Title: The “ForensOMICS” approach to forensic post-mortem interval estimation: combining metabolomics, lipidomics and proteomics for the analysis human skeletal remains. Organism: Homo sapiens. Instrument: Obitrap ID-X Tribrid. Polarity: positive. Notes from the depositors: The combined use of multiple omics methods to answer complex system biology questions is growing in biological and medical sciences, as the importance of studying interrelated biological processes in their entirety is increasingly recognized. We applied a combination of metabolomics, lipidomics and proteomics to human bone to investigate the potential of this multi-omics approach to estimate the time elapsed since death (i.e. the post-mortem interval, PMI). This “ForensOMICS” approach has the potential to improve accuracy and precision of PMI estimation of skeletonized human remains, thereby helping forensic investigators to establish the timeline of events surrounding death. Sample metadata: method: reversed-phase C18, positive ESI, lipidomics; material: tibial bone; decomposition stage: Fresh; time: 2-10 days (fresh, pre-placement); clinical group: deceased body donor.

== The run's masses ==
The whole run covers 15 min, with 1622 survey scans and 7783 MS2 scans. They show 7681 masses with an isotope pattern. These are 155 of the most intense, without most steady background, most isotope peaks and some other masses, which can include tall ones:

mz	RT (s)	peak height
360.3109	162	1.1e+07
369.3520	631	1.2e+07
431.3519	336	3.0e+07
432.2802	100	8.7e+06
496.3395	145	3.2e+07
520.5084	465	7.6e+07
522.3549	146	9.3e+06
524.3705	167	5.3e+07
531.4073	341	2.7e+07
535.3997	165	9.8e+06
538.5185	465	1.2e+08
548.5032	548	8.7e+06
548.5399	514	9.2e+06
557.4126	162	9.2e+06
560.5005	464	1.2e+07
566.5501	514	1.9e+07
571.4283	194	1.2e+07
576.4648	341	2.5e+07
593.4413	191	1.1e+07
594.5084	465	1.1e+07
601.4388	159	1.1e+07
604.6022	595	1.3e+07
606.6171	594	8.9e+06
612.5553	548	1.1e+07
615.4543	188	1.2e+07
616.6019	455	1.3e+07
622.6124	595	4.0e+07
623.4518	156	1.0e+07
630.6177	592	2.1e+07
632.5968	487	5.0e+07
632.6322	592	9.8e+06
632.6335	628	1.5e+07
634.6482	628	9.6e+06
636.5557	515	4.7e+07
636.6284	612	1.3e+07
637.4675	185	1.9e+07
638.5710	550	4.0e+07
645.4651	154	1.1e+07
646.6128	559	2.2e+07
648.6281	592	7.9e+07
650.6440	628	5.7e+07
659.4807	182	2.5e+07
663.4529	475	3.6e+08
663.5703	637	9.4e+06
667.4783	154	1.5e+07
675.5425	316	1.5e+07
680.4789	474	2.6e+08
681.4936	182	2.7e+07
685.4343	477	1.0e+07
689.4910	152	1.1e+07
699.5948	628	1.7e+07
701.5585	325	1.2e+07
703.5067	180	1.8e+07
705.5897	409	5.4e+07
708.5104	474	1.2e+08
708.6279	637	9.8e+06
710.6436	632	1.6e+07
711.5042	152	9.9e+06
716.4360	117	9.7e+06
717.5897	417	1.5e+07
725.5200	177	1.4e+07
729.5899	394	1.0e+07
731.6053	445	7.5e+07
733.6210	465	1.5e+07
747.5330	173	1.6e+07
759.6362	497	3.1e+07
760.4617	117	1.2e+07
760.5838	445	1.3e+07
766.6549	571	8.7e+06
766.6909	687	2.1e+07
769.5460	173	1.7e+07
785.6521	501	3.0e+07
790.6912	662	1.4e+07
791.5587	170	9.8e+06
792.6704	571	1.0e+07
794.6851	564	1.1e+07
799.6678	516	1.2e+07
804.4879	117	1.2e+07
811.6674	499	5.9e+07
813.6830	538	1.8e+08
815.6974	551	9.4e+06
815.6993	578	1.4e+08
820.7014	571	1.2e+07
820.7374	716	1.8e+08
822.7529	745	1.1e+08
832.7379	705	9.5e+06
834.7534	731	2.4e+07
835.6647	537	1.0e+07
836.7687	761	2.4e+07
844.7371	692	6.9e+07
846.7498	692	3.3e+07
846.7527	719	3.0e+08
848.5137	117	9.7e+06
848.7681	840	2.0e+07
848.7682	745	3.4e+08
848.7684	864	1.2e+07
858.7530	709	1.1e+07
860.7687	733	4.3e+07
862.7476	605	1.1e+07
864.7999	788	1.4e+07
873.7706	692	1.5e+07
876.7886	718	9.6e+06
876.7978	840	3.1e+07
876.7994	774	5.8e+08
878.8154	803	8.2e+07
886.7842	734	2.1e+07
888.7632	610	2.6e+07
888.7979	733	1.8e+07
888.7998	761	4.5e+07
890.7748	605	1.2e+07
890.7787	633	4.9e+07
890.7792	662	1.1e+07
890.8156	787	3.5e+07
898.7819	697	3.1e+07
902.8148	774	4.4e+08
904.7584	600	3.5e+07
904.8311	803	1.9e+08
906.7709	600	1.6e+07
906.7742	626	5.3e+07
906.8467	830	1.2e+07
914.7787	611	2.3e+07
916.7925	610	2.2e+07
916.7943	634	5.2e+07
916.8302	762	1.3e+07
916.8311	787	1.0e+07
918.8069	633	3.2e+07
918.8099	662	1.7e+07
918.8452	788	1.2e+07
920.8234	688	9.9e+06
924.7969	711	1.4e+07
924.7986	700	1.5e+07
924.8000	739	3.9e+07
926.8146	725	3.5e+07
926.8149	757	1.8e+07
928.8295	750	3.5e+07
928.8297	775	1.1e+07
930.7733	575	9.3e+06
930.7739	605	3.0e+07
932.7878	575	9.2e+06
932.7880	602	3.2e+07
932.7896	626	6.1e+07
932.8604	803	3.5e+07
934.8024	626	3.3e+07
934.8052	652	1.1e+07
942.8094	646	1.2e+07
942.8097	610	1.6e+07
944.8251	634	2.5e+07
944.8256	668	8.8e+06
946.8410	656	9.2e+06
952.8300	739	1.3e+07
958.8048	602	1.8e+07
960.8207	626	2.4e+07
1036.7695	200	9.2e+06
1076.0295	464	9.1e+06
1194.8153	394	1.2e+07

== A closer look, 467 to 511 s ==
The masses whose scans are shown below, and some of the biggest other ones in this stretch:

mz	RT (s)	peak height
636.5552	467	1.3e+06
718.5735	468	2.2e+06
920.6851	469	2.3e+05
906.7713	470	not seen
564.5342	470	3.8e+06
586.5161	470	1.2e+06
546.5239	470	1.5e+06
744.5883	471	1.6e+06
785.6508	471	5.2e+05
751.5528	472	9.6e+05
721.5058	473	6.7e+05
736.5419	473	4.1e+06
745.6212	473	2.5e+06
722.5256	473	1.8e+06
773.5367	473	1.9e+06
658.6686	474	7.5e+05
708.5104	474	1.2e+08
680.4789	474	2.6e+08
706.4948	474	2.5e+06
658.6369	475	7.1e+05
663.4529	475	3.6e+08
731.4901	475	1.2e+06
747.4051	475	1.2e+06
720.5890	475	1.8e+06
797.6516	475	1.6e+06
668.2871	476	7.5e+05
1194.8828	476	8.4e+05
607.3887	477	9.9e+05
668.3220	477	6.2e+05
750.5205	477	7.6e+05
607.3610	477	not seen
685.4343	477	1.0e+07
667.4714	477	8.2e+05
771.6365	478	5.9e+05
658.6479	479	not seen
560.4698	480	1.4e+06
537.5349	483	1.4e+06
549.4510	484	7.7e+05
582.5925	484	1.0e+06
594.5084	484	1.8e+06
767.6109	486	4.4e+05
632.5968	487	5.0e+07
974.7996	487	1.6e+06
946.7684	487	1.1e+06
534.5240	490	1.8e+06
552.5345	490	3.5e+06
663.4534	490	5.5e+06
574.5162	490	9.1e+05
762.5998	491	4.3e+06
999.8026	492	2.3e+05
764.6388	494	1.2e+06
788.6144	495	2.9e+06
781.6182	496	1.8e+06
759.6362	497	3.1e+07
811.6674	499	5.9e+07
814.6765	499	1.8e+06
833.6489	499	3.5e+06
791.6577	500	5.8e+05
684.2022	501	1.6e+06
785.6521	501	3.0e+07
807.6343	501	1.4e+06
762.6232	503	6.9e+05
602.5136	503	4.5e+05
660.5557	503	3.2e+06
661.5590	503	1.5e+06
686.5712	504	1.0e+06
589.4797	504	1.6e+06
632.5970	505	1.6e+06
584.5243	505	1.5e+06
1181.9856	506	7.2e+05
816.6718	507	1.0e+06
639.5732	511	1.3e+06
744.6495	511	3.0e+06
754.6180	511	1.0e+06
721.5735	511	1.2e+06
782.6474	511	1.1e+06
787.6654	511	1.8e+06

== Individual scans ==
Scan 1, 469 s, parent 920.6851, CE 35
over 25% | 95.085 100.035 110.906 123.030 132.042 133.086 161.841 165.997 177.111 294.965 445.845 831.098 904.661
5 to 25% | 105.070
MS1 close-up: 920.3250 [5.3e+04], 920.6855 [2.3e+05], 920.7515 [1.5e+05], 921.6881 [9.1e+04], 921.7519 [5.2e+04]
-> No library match. Formula: undetermined. Low-mass fragments fit 105.070 C8H9+, 95.085 C7H11+.

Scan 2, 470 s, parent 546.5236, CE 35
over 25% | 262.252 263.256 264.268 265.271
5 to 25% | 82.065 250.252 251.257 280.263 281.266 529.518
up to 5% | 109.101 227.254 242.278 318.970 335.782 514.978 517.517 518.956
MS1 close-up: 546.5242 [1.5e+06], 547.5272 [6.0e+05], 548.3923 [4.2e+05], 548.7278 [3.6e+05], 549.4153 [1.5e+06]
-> Composition C36H68NO2+; not identified further. This ion alone may not settle the call.
Peaks:
  280.263 = C18H34NO+
  264.268 = C18H34N+
  262.252 = C18H32N+
  250.252 = C17H32N+
  82.065 = C5H8N+

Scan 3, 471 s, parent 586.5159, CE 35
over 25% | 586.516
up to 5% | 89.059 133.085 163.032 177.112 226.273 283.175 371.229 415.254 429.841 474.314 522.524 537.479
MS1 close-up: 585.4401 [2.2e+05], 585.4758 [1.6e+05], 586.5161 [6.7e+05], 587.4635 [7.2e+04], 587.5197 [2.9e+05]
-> Lipid Cer 36:2;O2 (C36H69NO3, [M+Na]+); chains and positions are not fixed. This ion alone may not settle the call.
Peaks:
  586.516 = C36H69NNaO3+ precursor
  522.524 = C34H68NO2+ loss of C2HNaO

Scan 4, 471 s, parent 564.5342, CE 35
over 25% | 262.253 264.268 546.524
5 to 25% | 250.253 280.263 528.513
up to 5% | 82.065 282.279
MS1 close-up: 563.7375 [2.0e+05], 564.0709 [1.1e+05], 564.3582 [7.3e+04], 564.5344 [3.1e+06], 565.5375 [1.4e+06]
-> Comes out with scan 3, and together they fit one molecule, C36H69NO3, as [M+Na]+ there and [M+H]+ here. [M+H]+ of Cer 36:2;O2, C36H69NO3 (rule-based lipid annotation).
Peaks:
  546.524 = C36H68NO2+ loss of H2O
  528.513 = C36H66NO+ loss of 2 H2O
  280.263 = C18H34NO+
  264.268 = C18H34N+
  262.253 = C18H32N+
  250.253 = C17H32N+
  82.065 = C5H8N+

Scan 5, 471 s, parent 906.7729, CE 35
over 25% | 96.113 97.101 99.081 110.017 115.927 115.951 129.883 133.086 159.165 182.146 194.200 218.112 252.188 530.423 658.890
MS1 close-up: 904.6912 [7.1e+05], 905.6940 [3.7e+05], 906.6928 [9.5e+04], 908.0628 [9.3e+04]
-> Tentative composition C55H104NO8+. A better scan would help confirm this.

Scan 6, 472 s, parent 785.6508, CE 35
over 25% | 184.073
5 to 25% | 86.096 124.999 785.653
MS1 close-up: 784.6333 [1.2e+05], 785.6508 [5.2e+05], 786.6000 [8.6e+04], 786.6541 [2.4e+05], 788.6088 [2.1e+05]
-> [M+H]+ of SM 40:2;O2, C45H89N2O6P (rule-based lipid annotation). Sum composition; the individual chains are not resolved.
Peaks:
  785.653 = C45H90N2O6P+ precursor
  184.073 = C5H15NO4P+
  124.999 = C2H6O4P+
  86.096 = C5H12N+

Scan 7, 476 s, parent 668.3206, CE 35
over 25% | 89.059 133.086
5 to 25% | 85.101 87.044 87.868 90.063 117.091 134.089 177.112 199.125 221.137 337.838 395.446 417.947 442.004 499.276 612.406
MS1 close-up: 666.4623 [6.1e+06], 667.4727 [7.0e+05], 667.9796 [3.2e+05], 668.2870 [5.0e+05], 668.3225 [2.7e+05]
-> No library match. Formula: undetermined. Low-mass fragments fit 117.091 C6H13O2+, 89.059 C4H9O2+, 87.044 C4H7O2+, 85.101 C6H13+. Commonly read as 89.059 (polyethylene glycol unit), though other structures fit. The spectrum may be mixed.

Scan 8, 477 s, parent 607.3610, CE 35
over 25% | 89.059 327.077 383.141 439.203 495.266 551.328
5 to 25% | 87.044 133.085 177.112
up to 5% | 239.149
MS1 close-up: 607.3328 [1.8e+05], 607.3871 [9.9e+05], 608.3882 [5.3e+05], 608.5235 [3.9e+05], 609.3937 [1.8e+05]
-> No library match. Formula: undetermined. Low-mass fragments fit 89.059 C4H9O2+, 87.044 C4H7O2+. Commonly read as 89.059 (polyethylene glycol unit), though other structures fit.

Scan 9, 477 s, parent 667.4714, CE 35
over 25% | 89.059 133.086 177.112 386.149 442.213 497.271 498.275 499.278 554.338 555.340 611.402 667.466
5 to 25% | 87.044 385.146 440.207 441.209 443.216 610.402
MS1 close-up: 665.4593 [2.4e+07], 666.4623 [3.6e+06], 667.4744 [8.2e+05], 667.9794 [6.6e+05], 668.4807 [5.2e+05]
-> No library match. Formula: undetermined. Low-mass fragments fit 89.059 C4H9O2+, 87.044 C4H7O2+. Commonly read as 89.059 (polyethylene glycol unit), though other structures fit.

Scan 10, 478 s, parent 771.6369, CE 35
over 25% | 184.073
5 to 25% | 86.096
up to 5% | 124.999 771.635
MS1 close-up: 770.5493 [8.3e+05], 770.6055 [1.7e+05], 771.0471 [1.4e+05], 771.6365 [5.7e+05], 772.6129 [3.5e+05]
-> [M+H]+ of SM 39:2;O2, C44H87N2O6P (rule-based lipid annotation).
Peaks:
  771.635 = C44H88N2O6P+ precursor
  184.073 = C5H15NO4P+
  124.999 = C2H6O4P+
  86.096 = C5H12N+

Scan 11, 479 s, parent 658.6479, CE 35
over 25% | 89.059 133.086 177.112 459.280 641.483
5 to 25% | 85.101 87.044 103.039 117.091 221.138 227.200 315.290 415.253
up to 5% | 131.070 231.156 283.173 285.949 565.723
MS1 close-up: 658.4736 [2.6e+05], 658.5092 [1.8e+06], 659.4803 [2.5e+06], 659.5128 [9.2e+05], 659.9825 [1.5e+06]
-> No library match. Formula: undetermined. Low-mass fragments fit 117.091 C6H13O2+, 103.039 C4H7O3+, 89.059 C4H9O2+, 87.044 C4H7O2+, 85.101 C6H13+. Commonly read as 89.059 (polyethylene glycol unit), though other structures fit.

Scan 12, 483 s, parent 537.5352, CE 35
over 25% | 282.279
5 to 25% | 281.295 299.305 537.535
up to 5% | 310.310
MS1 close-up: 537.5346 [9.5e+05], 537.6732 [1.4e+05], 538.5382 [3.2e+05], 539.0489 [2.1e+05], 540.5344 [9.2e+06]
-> Composition C34H69N2O2+; not identified further. Class: Fatty Acyls.
Peaks:
  537.535 = C34H69N2O2+ precursor
  299.305 = C18H39N2O+
  282.279 = C18H36NO+
  281.295 = C18H37N2+

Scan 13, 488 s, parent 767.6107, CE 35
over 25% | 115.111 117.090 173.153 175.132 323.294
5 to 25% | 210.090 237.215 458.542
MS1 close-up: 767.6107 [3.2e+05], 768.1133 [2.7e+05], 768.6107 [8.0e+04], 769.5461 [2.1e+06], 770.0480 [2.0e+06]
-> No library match. Formula: undetermined. Low-mass fragments fit 173.153 C10H21O2+, 117.090 C6H13O2+, 115.111 C7H15O+.

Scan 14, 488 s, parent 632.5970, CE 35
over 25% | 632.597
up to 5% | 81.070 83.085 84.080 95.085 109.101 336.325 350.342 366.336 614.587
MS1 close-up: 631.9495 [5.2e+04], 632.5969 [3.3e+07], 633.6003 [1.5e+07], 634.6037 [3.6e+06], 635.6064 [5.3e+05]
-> Composition C41H78NO3+; not identified further.
Peaks:
  632.597 = C41H78NO3+ precursor
  614.587 = C41H76NO2+ loss of H2O
  366.336 = C23H44NO2+
  350.342 = C23H44NO+
  336.325 = C22H42NO+
  109.101 = C8H13+
  95.085 = C7H11+
  84.080 = C5H10N+
  83.085 = C6H11+
  81.070 = C6H9+

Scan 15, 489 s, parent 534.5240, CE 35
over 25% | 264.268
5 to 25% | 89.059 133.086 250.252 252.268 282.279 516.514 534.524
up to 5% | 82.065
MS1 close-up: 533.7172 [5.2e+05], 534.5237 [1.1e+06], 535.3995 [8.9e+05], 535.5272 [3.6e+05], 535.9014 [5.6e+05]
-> Composition C35H68NO2+; not identified further.
Peaks:
  534.524 = C35H68NO2+ precursor
  516.514 = C35H66NO+ loss of H2O
  282.279 = C18H36NO+
  264.268 = C18H34N+
  252.268 = C17H34N+
  250.252 = C17H32N+
  82.065 = C5H8N+

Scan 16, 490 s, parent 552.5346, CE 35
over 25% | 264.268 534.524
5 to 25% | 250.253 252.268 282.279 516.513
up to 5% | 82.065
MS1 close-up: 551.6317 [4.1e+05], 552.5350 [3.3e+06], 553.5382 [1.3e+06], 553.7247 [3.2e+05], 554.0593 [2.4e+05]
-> ceramide; Cer 18:1;O2/17:0; C35H69NO3; [M+H]+.
Peaks:
  534.524 = C35H68NO2+ loss of H2O
  516.513 = C35H66NO+ loss of 2 H2O
  282.279 = C18H36NO+
  264.268 = C18H34N+
  252.268 = C17H34N+
  250.253 = C17H32N+
  82.065 = C5H8N+

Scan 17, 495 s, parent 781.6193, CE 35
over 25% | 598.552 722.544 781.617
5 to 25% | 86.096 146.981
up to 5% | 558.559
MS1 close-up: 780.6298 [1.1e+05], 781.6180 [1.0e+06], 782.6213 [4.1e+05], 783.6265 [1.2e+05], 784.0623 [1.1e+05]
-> Likely formula C43H87N2O6P ([M+Na]+, ion C43H87N2NaO6P+). Class: Sphingolipids.
Peaks:
  781.617 = C43H87N2NaO6P+ precursor
  722.544 = C40H78NNaO6P+ loss of C3H9N
  146.981 = C2H5NaO4P+
  86.096 = C5H12N+

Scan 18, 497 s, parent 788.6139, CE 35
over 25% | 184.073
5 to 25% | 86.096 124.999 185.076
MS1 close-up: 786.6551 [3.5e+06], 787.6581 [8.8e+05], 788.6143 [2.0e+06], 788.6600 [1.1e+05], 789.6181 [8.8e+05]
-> Lipid: PC 36:1 (C44H86NO8P, [M+H]+).
Peaks:
  184.073 = C5H15NO4P+
  124.999 = C2H6O4P+
  86.096 = C5H12N+

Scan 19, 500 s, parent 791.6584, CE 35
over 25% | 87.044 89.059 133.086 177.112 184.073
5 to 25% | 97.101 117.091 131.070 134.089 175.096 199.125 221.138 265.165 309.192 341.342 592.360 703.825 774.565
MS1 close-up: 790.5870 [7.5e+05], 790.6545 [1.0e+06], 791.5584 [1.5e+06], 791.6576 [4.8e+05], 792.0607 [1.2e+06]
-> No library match. Formula: undetermined. Low-mass fragments fit 131.070 C6H11O3+, 117.091 C6H13O2+, 97.101 C7H13+, 89.059 C4H9O2+, 87.044 C4H7O2+. Commonly read as 89.059 (polyethylene glycol unit), though other structures fit. The spectrum may be mixed.

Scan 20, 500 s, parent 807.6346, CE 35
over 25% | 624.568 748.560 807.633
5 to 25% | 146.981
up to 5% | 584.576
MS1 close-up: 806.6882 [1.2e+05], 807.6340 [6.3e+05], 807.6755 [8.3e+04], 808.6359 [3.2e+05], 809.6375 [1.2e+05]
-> Lipid SM 40:2;O2 (C45H89N2O6P, [M+Na]+); chains and positions are not fixed.
Peaks:
  807.633 = C45H89N2NaO6P+ precursor
  748.560 = C42H80NNaO6P+ loss of C3H9N
  584.576 = C40H74NO+
  146.981 = C2H5NaO4P+

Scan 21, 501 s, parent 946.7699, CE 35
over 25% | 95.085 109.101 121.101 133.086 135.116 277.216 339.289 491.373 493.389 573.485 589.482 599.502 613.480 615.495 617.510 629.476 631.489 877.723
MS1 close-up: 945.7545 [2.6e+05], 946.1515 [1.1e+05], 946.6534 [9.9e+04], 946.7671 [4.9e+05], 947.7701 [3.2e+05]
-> Tentative composition C57H104NO9+.
Peaks:
  631.489 = C39H67O6+
  629.476 = C39H65O6+
  617.510 = C39H69O5+
  615.495 = C39H67O5+
  613.480 = C39H65O5+
  599.502 = C39H67O4+
  589.482 = C37H65O5+
  573.485 = C37H65O4+
  493.389 = C30H53O5+
  491.373 = C30H51O5+
  339.289 = C21H39O3+
  277.216 = C18H29O2+
  135.116 = C10H15+
  121.101 = C9H13+
  109.101 = C8H13+
  95.085 = C7H11+

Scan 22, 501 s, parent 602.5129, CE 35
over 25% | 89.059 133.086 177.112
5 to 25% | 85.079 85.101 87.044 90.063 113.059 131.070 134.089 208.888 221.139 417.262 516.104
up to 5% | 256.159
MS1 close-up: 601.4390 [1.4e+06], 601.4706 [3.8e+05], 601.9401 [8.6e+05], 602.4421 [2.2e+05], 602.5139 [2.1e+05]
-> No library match. Formula: undetermined. Low-mass fragments fit 131.070 C6H11O3+, 89.059 C4H9O2+, 87.044 C4H7O2+, 85.101 C6H13+. Commonly read as 89.059 (polyethylene glycol unit), though other structures fit. The spectrum may be mixed.

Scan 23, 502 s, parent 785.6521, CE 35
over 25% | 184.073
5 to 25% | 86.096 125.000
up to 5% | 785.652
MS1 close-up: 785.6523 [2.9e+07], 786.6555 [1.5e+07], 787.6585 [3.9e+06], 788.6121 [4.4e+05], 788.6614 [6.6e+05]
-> Comes out with scan 20, and together they fit one molecule, C45H89N2O6P, as [M+Na]+ there and [M+H]+ here. Lipid SM 40:2;O2 (C45H89N2O6P, [M+H]+); chains and positions are not fixed.
Peaks:
  785.652 = C45H90N2O6P+ precursor
  184.073 = C5H15NO4P+
  125.000 = C2H6O4P+
  86.096 = C5H12N+

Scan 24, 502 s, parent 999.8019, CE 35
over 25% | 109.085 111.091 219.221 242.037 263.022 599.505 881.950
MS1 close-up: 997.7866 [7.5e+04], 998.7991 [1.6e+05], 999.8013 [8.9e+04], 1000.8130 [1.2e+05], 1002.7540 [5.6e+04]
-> Tentative composition C63H108NaO7+. A better scan would help confirm this.

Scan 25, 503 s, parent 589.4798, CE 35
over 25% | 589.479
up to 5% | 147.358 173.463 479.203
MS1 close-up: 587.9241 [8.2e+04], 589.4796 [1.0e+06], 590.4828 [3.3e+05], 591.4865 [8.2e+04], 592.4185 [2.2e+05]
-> Composition C35H66NaO5+; not identified further. This ion alone may not settle the call.

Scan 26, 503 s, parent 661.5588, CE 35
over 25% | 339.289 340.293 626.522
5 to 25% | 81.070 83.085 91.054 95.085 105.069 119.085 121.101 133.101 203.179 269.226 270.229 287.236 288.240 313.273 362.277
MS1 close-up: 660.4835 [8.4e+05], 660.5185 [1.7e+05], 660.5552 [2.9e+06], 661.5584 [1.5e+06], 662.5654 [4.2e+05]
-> Composition C41H74NO5+; not identified further. Class: Glycerolipids. The selected precursor is its M+1 isotope peak.

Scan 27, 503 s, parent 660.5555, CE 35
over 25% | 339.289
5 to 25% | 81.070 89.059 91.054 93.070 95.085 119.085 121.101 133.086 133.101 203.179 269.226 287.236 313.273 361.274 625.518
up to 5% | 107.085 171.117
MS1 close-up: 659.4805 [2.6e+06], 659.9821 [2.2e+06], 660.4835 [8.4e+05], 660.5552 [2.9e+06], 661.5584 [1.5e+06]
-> Likely formula C41H70O5 ([M+NH4]+, ion C41H74NO5+). Class: Glycerolipids.
Peaks:
  625.518 = C41H69O4+ loss of H2O + NH3
  361.274 = C23H37O3+
  339.289 = C21H39O3+
  313.273 = C19H37O3+
  287.236 = C20H31O+
  269.226 = C20H29+
  203.179 = C15H23+
  171.117 = C13H15+
  121.101 = C9H13+
  119.085 = C9H11+
  107.085 = C8H11+
  95.085 = C7H11+
  93.070 = C7H9+
  91.054 = C7H7+
  81.070 = C6H9+

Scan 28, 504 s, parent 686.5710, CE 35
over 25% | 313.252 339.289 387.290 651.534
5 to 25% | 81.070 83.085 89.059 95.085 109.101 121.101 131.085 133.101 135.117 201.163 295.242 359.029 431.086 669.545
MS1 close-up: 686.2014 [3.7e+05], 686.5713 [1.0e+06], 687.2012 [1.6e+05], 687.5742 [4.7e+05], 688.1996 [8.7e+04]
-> DG 18:1_22:5, C43H72O5, [M+NH4]+; diacylglycerol by its class-specific fragments. Double-bond positions are not determined.
Peaks:
  669.545 = C43H73O5+ loss of NH3
  651.534 = C43H71O4+ loss of H2O + NH3
  339.289 = C21H39O3+
  313.252 = C22H33O+
  295.242 = C22H31+
  201.163 = C15H21+
  135.117 = C10H15+
  131.085 = C10H11+
  121.101 = C9H13+
  109.101 = C8H13+
  95.085 = C7H11+
  83.085 = C6H11+
  81.070 = C6H9+

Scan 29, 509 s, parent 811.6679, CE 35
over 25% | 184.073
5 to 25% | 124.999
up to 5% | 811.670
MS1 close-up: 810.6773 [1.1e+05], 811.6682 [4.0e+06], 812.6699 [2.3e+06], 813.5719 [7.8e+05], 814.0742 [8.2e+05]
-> Likely formula C47H91N2O6P ([M+H]+, ion C47H92N2O6P+). Class: Sphingolipids.
Peaks:
  811.670 = C47H92N2O6P+ precursor
  184.073 = C5H15NO4P+
  124.999 = C2H6O4P+

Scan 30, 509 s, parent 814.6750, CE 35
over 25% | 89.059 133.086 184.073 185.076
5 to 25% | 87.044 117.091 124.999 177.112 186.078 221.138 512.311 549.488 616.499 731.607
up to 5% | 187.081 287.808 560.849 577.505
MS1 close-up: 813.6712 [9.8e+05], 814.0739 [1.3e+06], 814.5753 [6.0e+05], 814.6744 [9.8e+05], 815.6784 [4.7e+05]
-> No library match. Formula: undetermined. Low-mass fragments fit 117.091 C6H13O2+, 89.059 C4H9O2+, 87.044 C4H7O2+. Commonly read as 89.059 (polyethylene glycol unit), though other structures fit. The spectrum may be mixed.

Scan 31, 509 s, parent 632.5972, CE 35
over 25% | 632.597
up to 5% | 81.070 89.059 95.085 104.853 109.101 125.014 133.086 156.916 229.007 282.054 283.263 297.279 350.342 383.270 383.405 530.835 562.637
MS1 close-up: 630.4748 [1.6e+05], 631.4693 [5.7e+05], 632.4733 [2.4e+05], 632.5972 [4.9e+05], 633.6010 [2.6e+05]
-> Likely formula C41H79NO4 ([M+H-H2O]+, ion C41H78NO3+). A better scan would help confirm this.
Peaks:
  632.597 = C41H78NO3+ precursor
  350.342 = C23H44NO+
  283.263 = C18H35O2+
  109.101 = C8H13+
  95.085 = C7H11+
  81.070 = C6H9+

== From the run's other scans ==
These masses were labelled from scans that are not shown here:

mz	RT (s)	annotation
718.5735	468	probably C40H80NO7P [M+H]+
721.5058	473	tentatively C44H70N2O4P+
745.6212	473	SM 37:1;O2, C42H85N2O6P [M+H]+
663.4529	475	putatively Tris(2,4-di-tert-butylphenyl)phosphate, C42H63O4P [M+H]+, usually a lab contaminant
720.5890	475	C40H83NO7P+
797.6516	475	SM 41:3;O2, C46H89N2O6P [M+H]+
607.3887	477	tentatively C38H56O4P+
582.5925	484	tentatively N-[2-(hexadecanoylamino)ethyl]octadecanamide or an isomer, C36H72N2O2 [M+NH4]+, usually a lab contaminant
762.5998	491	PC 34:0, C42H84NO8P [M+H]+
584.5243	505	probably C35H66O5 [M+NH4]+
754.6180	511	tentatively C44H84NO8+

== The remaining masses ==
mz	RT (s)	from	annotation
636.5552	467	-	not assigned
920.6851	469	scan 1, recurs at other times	not assigned (perhaps background, or a peak's tail)
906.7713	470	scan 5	tentatively C55H104NO8+ (not in the survey scan, so doubtful)
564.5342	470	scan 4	Cer 36:2;O2, C36H69NO3 [M+H]+
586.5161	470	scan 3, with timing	probably [M+Na]+ of the molecule that gives 564.5342 (Cer 36:2;O2)
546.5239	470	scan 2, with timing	C36H68NO2+, probably an in-source fragment of the molecule that gives 564.5342 (Cer 36:2;O2)
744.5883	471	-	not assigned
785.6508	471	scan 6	SM 40:2;O2, C45H89N2O6P [M+H]+
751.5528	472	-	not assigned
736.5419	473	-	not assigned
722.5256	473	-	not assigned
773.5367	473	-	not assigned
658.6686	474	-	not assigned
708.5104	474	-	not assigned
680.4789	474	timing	probably [M+NH4]+ of the molecule that gives 663.4529 (putatively Tris(2,4-di-tert-butylphenyl)phosphate), usually a lab contaminant
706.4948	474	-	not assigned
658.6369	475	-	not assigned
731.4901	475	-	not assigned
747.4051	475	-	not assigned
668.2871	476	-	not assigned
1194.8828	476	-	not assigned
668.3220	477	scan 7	not assigned
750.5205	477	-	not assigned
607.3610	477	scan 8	not assigned
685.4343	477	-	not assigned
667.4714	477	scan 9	not assigned
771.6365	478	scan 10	SM 39:2;O2, C44H87N2O6P [M+H]+
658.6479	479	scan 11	not assigned
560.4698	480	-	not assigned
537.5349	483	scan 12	C34H69N2O2+
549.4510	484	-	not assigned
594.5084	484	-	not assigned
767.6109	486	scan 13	not assigned
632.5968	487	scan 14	C41H78NO3+
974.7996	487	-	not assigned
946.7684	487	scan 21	tentatively C57H104NO9+
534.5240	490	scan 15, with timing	probably [M+H-H2O]+ of the molecule that gives 552.5345 (Cer 18:1;O2/17:0)
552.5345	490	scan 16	Cer 18:1;O2/17:0, C35H69NO3 [M+H]+
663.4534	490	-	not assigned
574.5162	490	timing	probably [M+Na]+ of the molecule that gives 552.5345 (Cer 18:1;O2/17:0)
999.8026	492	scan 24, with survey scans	probably an isotope peak of 998.7991, and not the ion that its scan alone suggests
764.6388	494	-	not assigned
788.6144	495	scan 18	PC 36:1, C44H86NO8P [M+H]+
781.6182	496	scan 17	probably C43H87N2O6P [M+Na]+
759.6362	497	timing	probably [M+H]+ of the molecule that gives 781.6182 (C43H87N2O6P)
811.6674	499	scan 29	probably C47H91N2O6P [M+H]+
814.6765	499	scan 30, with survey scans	probably an isotope peak of 811.6674
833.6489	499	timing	probably [M+Na]+ of the molecule that gives 811.6674 (C47H91N2O6P)
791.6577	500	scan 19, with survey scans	probably an isotope peak of 790.6544
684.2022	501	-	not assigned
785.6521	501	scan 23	SM 40:2;O2, C45H89N2O6P [M+H]+
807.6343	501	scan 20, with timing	probably [M+Na]+ of the molecule that gives 785.6521 (SM 40:2;O2)
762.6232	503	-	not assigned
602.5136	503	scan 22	not assigned
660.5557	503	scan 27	probably C41H70O5 [M+NH4]+
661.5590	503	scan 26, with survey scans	probably an isotope peak of 660.5557
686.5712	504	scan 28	DG 18:1_22:5, C43H72O5 [M+NH4]+
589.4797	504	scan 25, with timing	probably [M+Na]+ of the molecule that gives 584.5243 (C35H66O5)
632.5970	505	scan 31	probably C41H79NO4 [M+H-H2O]+
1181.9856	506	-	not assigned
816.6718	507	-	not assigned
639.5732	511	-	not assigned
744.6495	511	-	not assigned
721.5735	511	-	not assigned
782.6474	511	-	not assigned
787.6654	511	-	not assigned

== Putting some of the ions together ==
- At 470 s, 3 masses probably come from one molecule, Cer 36:2;O2 (C36H69NO3): 564.5342 [M+H]+, 586.5161 [M+Na]+ and 546.5239 fragment.
- At 475 s, 2 masses probably come from one molecule, putatively Tris(2,4-di-tert-butylphenyl)phosphate (C42H63O4P), usually a lab contaminant: 663.4529 [M+H]+ and 680.4789 [M+NH4]+.
- At 490 s, 3 masses probably come from one molecule, Cer 18:1;O2/17:0 (C35H69NO3): 552.5345 [M+H]+, 574.5162 [M+Na]+ and 534.5240 [M+H-H2O]+.
- At 496 s, 2 masses probably come from one molecule, C43H87N2O6P: 781.6182 [M+Na]+ and 759.6362 [M+H]+.
- At 499 s, 2 masses probably come from one molecule, C47H91N2O6P: 811.6674 [M+H]+ and 833.6489 [M+Na]+.
- At 501 s, 2 masses probably come from one molecule, SM 40:2;O2 (C45H89N2O6P): 785.6521 [M+H]+ and 807.6343 [M+Na]+.
- At 505 s, 2 masses probably come from one molecule, C35H66O5: 584.5243 [M+NH4]+ and 589.4797 [M+Na]+.